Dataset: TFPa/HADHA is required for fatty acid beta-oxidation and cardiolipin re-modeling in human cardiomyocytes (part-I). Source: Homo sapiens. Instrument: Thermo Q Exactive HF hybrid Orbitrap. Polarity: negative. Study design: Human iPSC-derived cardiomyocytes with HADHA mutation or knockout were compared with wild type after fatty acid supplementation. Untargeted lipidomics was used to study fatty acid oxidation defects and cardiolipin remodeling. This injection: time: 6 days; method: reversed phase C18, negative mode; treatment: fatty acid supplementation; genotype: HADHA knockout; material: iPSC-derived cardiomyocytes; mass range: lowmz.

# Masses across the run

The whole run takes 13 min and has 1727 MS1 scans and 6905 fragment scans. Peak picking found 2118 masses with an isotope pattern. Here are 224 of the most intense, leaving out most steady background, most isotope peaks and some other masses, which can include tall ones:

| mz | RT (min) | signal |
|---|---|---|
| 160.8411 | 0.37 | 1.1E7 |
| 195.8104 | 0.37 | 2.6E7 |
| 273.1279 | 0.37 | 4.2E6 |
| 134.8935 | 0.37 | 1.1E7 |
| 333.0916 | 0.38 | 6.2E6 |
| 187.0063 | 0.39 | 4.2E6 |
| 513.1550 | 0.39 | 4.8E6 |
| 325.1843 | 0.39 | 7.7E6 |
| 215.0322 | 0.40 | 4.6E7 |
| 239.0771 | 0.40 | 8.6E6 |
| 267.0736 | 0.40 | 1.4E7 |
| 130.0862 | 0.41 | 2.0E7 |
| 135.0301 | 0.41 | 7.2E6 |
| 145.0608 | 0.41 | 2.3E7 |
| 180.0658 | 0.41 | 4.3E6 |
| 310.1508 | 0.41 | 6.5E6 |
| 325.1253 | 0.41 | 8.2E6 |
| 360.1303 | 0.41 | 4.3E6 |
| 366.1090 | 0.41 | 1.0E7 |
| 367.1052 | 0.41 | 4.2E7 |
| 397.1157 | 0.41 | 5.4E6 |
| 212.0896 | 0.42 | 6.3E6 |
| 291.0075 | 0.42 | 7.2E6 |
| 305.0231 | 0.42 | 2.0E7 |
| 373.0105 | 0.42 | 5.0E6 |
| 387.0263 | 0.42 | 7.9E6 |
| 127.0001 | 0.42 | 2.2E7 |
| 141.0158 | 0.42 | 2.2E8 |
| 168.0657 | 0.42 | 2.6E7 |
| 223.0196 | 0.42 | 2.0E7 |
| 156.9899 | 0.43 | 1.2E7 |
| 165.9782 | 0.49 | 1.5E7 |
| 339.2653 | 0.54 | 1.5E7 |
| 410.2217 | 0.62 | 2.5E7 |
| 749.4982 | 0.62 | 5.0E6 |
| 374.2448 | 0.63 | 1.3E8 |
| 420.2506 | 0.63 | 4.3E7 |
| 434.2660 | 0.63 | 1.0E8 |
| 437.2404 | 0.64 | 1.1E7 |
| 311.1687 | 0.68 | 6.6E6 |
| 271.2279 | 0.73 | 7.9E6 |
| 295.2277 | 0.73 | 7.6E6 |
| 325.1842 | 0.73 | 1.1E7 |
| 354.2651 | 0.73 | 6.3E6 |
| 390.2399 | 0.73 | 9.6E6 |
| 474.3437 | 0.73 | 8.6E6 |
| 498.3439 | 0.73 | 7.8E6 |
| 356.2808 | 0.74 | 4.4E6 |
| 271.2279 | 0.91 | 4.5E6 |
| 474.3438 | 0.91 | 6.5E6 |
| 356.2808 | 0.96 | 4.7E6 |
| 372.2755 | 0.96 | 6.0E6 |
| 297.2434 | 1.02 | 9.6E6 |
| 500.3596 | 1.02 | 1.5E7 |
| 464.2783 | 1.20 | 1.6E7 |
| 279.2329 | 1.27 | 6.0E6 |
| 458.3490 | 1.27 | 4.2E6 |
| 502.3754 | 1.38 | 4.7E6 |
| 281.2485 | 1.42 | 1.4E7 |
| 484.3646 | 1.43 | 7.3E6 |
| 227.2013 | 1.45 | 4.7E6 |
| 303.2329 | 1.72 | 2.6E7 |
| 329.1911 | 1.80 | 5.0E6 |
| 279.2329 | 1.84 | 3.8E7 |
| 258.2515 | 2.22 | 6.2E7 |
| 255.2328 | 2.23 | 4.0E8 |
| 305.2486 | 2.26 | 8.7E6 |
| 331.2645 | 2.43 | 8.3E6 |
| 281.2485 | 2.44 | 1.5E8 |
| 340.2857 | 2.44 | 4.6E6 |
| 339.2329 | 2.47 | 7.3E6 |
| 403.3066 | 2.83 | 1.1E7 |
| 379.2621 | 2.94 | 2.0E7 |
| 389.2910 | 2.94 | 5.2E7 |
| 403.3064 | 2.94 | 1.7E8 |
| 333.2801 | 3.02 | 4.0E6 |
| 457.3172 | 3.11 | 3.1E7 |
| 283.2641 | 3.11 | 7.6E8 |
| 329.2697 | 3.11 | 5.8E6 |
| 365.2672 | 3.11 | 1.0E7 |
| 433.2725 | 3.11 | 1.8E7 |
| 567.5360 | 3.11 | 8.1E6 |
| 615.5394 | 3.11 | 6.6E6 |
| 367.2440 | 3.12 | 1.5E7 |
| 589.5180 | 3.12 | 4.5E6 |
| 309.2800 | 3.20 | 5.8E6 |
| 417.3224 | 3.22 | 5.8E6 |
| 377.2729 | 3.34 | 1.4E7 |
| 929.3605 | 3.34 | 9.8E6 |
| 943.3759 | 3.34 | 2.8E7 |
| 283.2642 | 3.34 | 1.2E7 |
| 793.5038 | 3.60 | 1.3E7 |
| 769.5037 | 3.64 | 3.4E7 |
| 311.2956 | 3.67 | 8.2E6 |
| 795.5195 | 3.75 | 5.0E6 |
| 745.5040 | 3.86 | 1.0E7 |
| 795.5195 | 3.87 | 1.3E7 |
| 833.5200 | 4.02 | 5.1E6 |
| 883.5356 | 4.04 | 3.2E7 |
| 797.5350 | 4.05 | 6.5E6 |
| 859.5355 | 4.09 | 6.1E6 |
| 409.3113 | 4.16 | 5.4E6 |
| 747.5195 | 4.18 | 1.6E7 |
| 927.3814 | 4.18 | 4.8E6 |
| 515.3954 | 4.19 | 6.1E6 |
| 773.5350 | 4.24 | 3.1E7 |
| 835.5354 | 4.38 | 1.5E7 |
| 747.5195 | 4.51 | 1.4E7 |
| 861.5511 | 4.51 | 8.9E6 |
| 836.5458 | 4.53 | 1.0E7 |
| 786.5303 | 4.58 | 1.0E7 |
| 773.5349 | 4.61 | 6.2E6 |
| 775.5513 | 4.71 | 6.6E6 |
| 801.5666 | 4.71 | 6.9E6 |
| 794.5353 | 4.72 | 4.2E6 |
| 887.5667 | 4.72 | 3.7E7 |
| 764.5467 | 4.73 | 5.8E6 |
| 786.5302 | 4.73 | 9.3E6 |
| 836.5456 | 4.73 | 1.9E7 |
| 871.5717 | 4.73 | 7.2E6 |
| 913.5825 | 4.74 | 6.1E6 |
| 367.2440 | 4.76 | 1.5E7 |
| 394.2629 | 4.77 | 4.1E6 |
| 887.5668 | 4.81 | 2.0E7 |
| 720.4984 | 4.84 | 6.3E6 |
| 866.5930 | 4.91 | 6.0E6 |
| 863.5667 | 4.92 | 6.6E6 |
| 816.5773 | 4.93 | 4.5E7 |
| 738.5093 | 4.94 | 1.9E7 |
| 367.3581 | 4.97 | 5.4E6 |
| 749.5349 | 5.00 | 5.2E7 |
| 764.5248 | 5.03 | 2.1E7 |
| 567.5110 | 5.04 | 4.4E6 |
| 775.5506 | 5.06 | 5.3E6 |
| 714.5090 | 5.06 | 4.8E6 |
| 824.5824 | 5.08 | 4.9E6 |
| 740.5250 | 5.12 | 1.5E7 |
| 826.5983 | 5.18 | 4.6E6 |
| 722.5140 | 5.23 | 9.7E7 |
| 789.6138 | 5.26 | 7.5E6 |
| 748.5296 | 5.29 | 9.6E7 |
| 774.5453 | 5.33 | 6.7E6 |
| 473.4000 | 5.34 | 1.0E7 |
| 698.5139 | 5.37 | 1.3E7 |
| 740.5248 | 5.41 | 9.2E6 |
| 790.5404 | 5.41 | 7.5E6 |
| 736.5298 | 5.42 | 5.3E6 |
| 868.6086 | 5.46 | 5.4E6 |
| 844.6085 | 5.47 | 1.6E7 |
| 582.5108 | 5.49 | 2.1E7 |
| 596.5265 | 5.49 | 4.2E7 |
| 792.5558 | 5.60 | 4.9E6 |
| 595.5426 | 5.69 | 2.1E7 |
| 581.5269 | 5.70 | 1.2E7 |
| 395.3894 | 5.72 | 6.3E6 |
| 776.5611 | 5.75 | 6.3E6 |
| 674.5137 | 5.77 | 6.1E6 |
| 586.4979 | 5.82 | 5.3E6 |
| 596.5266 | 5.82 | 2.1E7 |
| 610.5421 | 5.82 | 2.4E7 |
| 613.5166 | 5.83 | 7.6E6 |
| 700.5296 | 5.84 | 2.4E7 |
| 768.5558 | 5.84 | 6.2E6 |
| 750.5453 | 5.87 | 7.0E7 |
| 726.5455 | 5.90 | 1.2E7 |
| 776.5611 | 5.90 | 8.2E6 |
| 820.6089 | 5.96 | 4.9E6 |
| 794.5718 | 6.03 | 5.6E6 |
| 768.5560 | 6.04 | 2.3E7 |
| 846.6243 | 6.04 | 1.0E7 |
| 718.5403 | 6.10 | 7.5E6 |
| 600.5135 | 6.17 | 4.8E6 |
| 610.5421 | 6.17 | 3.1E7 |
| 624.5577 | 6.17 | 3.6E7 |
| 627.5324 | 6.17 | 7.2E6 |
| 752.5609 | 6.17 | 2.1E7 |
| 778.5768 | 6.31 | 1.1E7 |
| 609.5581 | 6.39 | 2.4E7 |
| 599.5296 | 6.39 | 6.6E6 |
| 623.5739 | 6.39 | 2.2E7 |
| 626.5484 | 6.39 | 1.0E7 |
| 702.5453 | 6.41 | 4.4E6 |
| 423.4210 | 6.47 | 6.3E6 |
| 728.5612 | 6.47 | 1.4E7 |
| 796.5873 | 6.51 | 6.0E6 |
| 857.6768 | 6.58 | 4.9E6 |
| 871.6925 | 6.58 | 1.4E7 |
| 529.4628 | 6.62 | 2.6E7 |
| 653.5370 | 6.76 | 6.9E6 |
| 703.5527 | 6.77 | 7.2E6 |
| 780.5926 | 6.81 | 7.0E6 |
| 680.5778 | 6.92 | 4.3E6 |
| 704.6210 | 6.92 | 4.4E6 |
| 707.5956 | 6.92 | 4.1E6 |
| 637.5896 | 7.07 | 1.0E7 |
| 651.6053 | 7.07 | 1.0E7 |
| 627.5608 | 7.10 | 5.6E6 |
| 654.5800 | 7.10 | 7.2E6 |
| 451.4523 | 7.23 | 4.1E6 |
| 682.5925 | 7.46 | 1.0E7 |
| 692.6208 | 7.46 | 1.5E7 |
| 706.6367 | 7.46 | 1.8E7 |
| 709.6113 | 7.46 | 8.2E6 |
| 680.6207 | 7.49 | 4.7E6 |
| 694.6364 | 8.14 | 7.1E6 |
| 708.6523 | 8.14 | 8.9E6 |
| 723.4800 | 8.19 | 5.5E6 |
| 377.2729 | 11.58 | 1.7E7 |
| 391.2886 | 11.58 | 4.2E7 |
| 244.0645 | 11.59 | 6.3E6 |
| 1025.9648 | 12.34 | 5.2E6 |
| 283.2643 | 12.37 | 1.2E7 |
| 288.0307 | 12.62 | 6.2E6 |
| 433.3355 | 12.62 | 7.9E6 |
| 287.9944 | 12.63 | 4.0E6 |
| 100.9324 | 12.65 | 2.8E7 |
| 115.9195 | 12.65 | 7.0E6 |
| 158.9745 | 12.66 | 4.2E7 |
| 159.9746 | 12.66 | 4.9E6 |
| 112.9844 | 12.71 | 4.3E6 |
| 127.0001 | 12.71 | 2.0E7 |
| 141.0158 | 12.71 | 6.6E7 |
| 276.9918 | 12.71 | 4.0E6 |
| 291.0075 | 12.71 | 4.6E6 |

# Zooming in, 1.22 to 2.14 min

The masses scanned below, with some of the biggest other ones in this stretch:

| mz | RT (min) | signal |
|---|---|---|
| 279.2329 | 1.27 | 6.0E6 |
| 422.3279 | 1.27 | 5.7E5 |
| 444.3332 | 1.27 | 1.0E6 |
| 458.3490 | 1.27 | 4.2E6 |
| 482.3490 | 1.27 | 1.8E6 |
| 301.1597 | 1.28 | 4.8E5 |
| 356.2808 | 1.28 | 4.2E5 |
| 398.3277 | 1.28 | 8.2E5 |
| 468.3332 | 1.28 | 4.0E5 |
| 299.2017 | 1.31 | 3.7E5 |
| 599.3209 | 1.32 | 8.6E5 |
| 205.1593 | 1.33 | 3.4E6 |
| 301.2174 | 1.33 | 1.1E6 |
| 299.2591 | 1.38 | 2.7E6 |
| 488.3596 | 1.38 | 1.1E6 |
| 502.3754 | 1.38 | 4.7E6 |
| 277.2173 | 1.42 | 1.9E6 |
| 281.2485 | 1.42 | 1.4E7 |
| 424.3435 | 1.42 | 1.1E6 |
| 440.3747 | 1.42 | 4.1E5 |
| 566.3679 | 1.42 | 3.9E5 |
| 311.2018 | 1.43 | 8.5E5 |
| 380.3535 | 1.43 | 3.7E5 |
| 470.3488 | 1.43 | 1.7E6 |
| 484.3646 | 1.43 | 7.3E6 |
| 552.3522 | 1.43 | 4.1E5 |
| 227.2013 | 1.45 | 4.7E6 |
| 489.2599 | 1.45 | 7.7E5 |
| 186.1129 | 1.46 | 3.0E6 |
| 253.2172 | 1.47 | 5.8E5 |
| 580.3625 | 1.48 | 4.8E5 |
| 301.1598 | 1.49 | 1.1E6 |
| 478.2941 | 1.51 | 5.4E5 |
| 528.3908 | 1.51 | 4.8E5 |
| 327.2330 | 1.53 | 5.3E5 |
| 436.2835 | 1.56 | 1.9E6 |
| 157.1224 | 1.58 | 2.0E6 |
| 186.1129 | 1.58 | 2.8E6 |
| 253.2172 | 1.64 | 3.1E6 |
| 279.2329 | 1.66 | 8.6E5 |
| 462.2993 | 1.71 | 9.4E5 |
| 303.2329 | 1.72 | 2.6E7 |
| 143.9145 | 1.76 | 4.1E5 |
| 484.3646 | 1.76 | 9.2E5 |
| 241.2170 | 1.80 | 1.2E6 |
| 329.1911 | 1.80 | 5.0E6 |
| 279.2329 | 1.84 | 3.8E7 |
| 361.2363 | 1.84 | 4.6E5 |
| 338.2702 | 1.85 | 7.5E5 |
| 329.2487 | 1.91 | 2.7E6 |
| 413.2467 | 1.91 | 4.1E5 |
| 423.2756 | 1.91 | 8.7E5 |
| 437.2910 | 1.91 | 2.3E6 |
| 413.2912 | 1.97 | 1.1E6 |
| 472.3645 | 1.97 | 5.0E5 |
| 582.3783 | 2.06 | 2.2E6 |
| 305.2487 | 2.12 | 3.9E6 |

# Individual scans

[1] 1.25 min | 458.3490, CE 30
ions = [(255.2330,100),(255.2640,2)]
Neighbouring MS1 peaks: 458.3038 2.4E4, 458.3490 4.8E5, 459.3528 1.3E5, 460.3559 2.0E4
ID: Tentative composition C25H48NO6-. This scan alone may not settle the call.
Peaks: 255.2330 C16H31O2-

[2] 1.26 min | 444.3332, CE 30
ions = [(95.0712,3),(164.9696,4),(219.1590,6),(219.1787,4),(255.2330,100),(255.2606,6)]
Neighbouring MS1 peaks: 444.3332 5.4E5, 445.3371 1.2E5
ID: Appears at about the same time as scan 1, and together they fit one molecule, C23H45NO4, as [M+CH3COO]- there and [M+HCOO]- here. That would make the ion C24H46NO6-.
Peaks: 255.2330 C16H31O2-

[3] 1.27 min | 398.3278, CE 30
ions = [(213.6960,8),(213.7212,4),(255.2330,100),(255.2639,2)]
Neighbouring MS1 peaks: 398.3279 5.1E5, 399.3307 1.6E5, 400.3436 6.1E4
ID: Elutes with scan 1, and together they fit one molecule, C23H45NO4, as [M+CH3COO]- there and [M-H]- here. Tentatively the lipid CAR 16:0 (C23H45NO4, [M-H]-). This scan alone may not settle the call.
Peaks: 255.2330 C16H31O2-

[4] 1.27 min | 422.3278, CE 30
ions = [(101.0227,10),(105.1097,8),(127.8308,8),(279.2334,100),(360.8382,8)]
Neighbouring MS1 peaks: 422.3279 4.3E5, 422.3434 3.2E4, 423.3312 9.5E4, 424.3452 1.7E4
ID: Likely formula C25H45NO4 ([M-H]-, ion C25H44NO4-). Class: Fatty Acyls.
Peaks: 279.2334 C18H31O2-

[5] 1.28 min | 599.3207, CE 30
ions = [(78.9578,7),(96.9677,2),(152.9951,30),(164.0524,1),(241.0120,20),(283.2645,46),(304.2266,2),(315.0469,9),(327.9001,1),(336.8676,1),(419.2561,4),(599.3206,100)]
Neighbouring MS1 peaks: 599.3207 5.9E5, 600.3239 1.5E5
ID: lysophosphatidylinositol; LPI 18:0; C27H53O12P; [M-H]-.
Peaks: 152.9951 C3H6O5P-; 241.0120 C6H10O8P-; 283.2645 C18H35O2-; 419.2561 C21H40O6P-; 599.3206 precursor

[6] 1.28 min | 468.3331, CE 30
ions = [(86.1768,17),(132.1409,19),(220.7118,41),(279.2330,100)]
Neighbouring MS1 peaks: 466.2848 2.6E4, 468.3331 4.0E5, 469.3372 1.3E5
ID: Comes out with scan 4, and the two masses fit one molecule, C25H45NO4, as [M-H]- there and [M+HCOO]- here. That would make the ion C26H46NO6-.
Peaks: 279.2330 C18H31O2-

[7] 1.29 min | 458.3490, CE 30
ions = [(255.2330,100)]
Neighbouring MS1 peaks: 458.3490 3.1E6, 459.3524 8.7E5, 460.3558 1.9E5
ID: Appears at about the same time as scan 3, and together they fit one molecule, C23H45NO4, as [M-H]- there and [M+CH3COO]- here. The ion is then C25H48NO6-.
Peaks: 255.2330 C16H31O2-

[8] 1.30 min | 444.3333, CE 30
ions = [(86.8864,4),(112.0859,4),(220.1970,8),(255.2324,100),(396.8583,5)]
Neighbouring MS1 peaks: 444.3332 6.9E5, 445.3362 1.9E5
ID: Elutes with scan 3, and together they fit one molecule, C23H45NO4, as [M-H]- there and [M+HCOO]- here. The ion is then C24H46NO6-.
Peaks: 255.2324 C16H31O2-

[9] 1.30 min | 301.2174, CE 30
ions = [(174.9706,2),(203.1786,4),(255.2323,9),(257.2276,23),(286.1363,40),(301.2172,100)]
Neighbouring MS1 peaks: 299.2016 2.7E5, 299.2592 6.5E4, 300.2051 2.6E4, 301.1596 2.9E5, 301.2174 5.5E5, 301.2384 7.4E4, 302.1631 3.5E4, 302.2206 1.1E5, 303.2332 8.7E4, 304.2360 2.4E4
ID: Ion formula C20H29O2-; adduct and structure open. This scan alone may not settle the call.

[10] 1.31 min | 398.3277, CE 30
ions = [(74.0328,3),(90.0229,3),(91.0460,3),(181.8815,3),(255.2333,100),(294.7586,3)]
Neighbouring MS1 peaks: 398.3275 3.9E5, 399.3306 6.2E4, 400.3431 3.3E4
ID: Appears at about the same time as scan 1, and together they fit one molecule, C23H45NO4, as [M+CH3COO]- there and [M-H]- here. Tentatively the lipid CAR 16:0 (C23H45NO4, [M-H]-).
Peaks: 255.2333 C16H31O2-

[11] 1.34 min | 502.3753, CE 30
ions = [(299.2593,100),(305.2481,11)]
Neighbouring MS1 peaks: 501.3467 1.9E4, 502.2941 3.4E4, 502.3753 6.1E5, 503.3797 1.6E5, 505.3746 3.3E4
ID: Tentative composition C27H52NO7-. Another ion of the same compound would help confirm this.
Peaks: 299.2593 C18H35O3-

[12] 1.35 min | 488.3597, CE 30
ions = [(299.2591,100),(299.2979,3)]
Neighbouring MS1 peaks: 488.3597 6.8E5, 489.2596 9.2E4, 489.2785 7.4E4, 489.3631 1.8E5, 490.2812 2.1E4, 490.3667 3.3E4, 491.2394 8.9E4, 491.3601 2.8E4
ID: Probably CAR 18:0;O, C25H49NO5, as [M+HCOO]-.
Peaks: 299.2591 C18H35O3-

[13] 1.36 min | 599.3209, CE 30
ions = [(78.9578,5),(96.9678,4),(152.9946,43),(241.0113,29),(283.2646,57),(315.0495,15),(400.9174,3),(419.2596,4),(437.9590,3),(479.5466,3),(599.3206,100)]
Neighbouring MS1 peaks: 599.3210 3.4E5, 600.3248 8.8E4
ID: Fragments are those of a lysophosphatidylinositol. Mass fits LPI 18:0, C27H53O12P, as [M-H]-.
Peaks: 241.0113 C6H10O8P-; 283.2646 C18H35O2-; 315.0495 C9H16O10P-; 599.3206 precursor

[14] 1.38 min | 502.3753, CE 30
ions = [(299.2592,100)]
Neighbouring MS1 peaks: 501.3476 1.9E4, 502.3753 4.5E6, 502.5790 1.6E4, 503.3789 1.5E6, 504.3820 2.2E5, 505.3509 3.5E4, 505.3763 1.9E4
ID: Comes out with scan 12, and together they fit one molecule, C25H49NO5, as [M+HCOO]- there and [M+CH3COO]- here. That would make the ion C27H52NO7-.
Peaks: 299.2592 C18H35O3-

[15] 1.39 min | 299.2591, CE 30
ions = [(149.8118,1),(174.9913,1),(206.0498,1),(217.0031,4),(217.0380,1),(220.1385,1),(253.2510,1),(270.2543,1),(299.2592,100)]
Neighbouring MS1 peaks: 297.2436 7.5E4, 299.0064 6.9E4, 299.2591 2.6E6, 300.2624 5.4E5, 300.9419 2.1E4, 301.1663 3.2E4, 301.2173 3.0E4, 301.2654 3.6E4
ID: Elutes with scan 11, whose fragments include this mass, so it may be a piece broken off in the ion source. Going by this scan only: Tentative composition C18H35O3-. May be an in-source fragment.

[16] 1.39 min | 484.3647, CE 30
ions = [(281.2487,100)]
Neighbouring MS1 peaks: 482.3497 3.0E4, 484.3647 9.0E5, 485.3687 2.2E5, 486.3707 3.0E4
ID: Tentatively the lipid CAR 18:1 (C25H47NO4, [M+CH3COO]-). Another ion of the same compound would help confirm this.
Peaks: 281.2487 C18H33O2-

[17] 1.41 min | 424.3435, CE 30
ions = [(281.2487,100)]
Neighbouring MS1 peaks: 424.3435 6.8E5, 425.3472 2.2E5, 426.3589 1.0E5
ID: Comes out with scan 16, and together they fit one molecule, C25H47NO4, as [M+CH3COO]- there and [M-H]- here. Tentatively the lipid CAR 18:1 (C25H47NO4, [M-H]-).
Peaks: 281.2487 C18H33O2-

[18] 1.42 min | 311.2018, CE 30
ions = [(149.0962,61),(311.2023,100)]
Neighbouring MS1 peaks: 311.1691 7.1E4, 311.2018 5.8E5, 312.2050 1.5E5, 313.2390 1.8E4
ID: Tentative composition C21H27O2-.
Peaks: 149.0962 C10H13O-; 311.2023 precursor

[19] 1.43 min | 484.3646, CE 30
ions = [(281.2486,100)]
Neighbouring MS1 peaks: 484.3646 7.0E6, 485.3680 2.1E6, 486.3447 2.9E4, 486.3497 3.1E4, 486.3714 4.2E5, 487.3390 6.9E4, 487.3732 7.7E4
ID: Tentative composition C27H50NO6-.
Peaks: 281.2486 C18H33O2-

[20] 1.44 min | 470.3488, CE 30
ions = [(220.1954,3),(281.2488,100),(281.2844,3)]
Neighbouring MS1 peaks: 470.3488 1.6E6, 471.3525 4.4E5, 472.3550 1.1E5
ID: Elutes with scan 16, and together they fit one molecule, C25H47NO4, as [M+CH3COO]- there and [M+HCOO]- here. So this ion is probably C26H48NO6-.
Peaks: 281.2488 C18H33O2-

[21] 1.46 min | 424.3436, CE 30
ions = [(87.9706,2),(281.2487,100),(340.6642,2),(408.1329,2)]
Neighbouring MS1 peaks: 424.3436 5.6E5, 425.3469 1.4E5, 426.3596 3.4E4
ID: Comes out with scan 16, and the two masses fit one molecule, C25H47NO4, as [M+CH3COO]- there and [M-H]- here. That would make the ion C25H46NO4-.
Peaks: 281.2487 C18H33O2-

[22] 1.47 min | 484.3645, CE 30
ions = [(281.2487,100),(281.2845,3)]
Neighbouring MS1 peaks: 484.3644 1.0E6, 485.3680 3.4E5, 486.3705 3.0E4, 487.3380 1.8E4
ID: Tentative composition C27H50NO6-.
Peaks: 281.2487 C18H33O2-

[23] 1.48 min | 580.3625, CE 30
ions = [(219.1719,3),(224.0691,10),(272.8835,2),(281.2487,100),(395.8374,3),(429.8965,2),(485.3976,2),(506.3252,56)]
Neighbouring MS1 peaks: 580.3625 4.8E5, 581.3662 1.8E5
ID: Tentatively the lipid LPC 18:1 (C26H52NO7P, [M+CH3COO]-).
Peaks: 224.0691 C7H15NO5P-; 281.2487 C18H33O2-; 506.3252 C25H49NO7P- loss of C3H6O2

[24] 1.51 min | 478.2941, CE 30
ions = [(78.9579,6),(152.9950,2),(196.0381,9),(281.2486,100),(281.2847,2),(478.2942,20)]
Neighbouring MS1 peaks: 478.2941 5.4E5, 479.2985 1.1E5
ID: LPE 18:1, C23H46NO7P, [M-H]-; lysophosphatidylethanolamine by its class-specific fragments.
Peaks: 196.0381 C5H11NO5P-; 281.2486 C18H33O2-; 478.2942 precursor

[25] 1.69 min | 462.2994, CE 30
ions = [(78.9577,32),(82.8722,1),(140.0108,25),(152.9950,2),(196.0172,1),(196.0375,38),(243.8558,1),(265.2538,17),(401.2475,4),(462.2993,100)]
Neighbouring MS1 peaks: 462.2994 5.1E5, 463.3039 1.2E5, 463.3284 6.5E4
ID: Ion formula C23H45NO6P-; adduct and structure open. Class: Glycerophospholipids.
Peaks: 140.0108 C2H7NO4P-; 152.9950 C3H6O5P-; 196.0375 C5H11NO5P-; 265.2538 C18H33O-; 462.2993 precursor

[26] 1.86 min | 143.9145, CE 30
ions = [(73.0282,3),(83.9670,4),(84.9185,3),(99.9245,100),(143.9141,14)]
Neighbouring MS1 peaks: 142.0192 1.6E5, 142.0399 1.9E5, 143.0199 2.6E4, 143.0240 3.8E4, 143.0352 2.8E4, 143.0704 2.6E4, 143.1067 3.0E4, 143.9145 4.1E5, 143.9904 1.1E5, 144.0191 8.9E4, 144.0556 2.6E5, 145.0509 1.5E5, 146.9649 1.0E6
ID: Reads as inorganic or metal-containing ion. The spectrum may be mixed.

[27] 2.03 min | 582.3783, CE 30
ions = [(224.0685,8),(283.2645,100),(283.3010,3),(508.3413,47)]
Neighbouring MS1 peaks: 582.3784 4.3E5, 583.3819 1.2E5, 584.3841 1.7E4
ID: Ion formula C28H57NO9P-; adduct and structure open. Class: Glycerophospholipids.
Peaks: 224.0685 C7H15NO5P-; 283.2645 C18H35O2-; 508.3413 C25H51NO7P- loss of C3H6O2

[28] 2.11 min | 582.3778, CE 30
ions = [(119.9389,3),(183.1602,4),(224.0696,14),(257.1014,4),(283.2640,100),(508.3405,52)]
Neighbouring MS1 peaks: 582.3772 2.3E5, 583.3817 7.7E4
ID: Probably LPC 18:0, C26H54NO7P, as [M+CH3COO]-.
Peaks: 224.0696 C7H15NO5P-; 283.2640 C18H35O2-; 508.3405 C25H51NO7P- loss of C3H6O2

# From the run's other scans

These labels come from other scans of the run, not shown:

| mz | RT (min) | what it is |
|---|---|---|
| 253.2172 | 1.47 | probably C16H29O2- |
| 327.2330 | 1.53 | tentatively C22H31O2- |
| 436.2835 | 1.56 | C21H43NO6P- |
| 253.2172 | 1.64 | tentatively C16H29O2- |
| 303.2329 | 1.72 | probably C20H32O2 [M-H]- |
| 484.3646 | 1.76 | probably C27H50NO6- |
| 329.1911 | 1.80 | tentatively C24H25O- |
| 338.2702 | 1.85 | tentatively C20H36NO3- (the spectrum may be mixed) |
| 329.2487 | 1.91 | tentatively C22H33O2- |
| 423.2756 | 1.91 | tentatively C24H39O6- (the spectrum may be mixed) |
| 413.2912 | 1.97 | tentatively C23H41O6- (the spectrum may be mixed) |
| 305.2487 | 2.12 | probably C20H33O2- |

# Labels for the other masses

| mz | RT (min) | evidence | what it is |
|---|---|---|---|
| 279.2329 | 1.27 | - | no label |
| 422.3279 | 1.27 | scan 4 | probably C25H45NO4 [M-H]- |
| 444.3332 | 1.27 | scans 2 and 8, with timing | probably [M+HCOO]- of the molecule that gives 398.3277 (tentatively CAR 16:0) |
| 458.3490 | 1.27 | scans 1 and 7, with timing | probably [M+CH3COO]- of the molecule that gives 398.3277 (tentatively CAR 16:0) |
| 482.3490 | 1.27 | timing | probably [M+CH3COO]- of the molecule that gives 422.3279 (C25H45NO4) |
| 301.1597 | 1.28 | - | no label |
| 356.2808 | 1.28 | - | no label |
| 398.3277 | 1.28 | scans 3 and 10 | tentatively CAR 16:0, C23H45NO4 [M-H]- |
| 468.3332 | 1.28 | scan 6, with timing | probably [M+HCOO]- of the molecule that gives 422.3279 (C25H45NO4) |
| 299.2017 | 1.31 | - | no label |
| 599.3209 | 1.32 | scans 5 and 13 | LPI 18:0, C27H53O12P [M-H]- |
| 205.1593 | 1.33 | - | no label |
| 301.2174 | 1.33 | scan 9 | probably C20H29O2- |
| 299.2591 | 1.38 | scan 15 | tentatively C18H35O3- |
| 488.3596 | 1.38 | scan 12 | likely CAR 18:0;O, C25H49NO5 [M+HCOO]- |
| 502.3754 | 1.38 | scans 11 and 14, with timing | probably [M+CH3COO]- of the molecule that gives 488.3596 (likely CAR 18:0;O) |
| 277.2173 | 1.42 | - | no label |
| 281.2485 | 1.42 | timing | probably an in-source fragment of the molecule that gives 484.3646 (tentatively CAR 18:1) |
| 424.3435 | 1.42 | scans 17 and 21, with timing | probably [M-H]- of the molecule that gives 484.3646 (tentatively CAR 18:1) |
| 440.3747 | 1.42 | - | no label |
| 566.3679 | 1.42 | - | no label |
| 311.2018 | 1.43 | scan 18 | tentatively C21H27O2- |
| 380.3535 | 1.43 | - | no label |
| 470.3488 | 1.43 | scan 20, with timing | probably [M+HCOO]- of the molecule that gives 484.3646 (tentatively CAR 18:1) |
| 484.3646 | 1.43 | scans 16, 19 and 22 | tentatively CAR 18:1, C25H47NO4 [M+CH3COO]- |
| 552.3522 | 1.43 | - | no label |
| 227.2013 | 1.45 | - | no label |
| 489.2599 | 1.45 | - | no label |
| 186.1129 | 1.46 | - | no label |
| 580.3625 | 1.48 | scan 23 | tentatively LPC 18:1, C26H52NO7P [M+CH3COO]- |
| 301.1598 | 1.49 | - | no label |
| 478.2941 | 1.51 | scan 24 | LPE 18:1, C23H46NO7P [M-H]- |
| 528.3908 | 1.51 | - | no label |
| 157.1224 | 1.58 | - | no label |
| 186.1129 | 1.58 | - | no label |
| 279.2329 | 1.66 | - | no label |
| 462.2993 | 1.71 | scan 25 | C23H45NO6P- |
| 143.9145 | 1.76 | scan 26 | probably an inorganic or metal-containing ion |
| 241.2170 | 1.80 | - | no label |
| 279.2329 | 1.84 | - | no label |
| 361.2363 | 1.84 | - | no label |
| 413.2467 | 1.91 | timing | probably [M+Cl]- of the molecule that gives 423.2756 (tentatively C23H38O4) |
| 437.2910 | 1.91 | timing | probably [M+CH3COO]- of the molecule that gives 423.2756 (tentatively C23H38O4) |
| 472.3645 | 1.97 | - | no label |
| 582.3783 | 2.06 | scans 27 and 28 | likely LPC 18:0, C26H54NO7P [M+CH3COO]- |

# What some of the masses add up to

- At 1.27 min, 3 masses probably come from one molecule, C25H45NO4: 422.3279 [M-H]-, 468.3332 [M+HCOO]- and 482.3490 [M+CH3COO]-.
- At 1.28 min, 3 masses probably come from one molecule, tentatively CAR 16:0 (C23H45NO4): 398.3277 [M-H]-, 444.3332 [M+HCOO]- and 458.3490 [M+CH3COO]-.
- At 1.38 min, 2 masses probably come from one molecule, likely CAR 18:0;O (C25H49NO5): 488.3596 [M+HCOO]- and 502.3754 [M+CH3COO]-.
- At 1.43 min, 4 masses probably come from one molecule, tentatively CAR 18:1 (C25H47NO4): 484.3646 [M+CH3COO]-, 424.3435 [M-H]-, 470.3488 [M+HCOO]- and 281.2485 fragment.
- At 1.91 min, 3 masses probably come from one molecule, C23H38O4: 423.2756 [M+HCOO]-, 437.2910 [M+CH3COO]- and 413.2467 [M+Cl]-.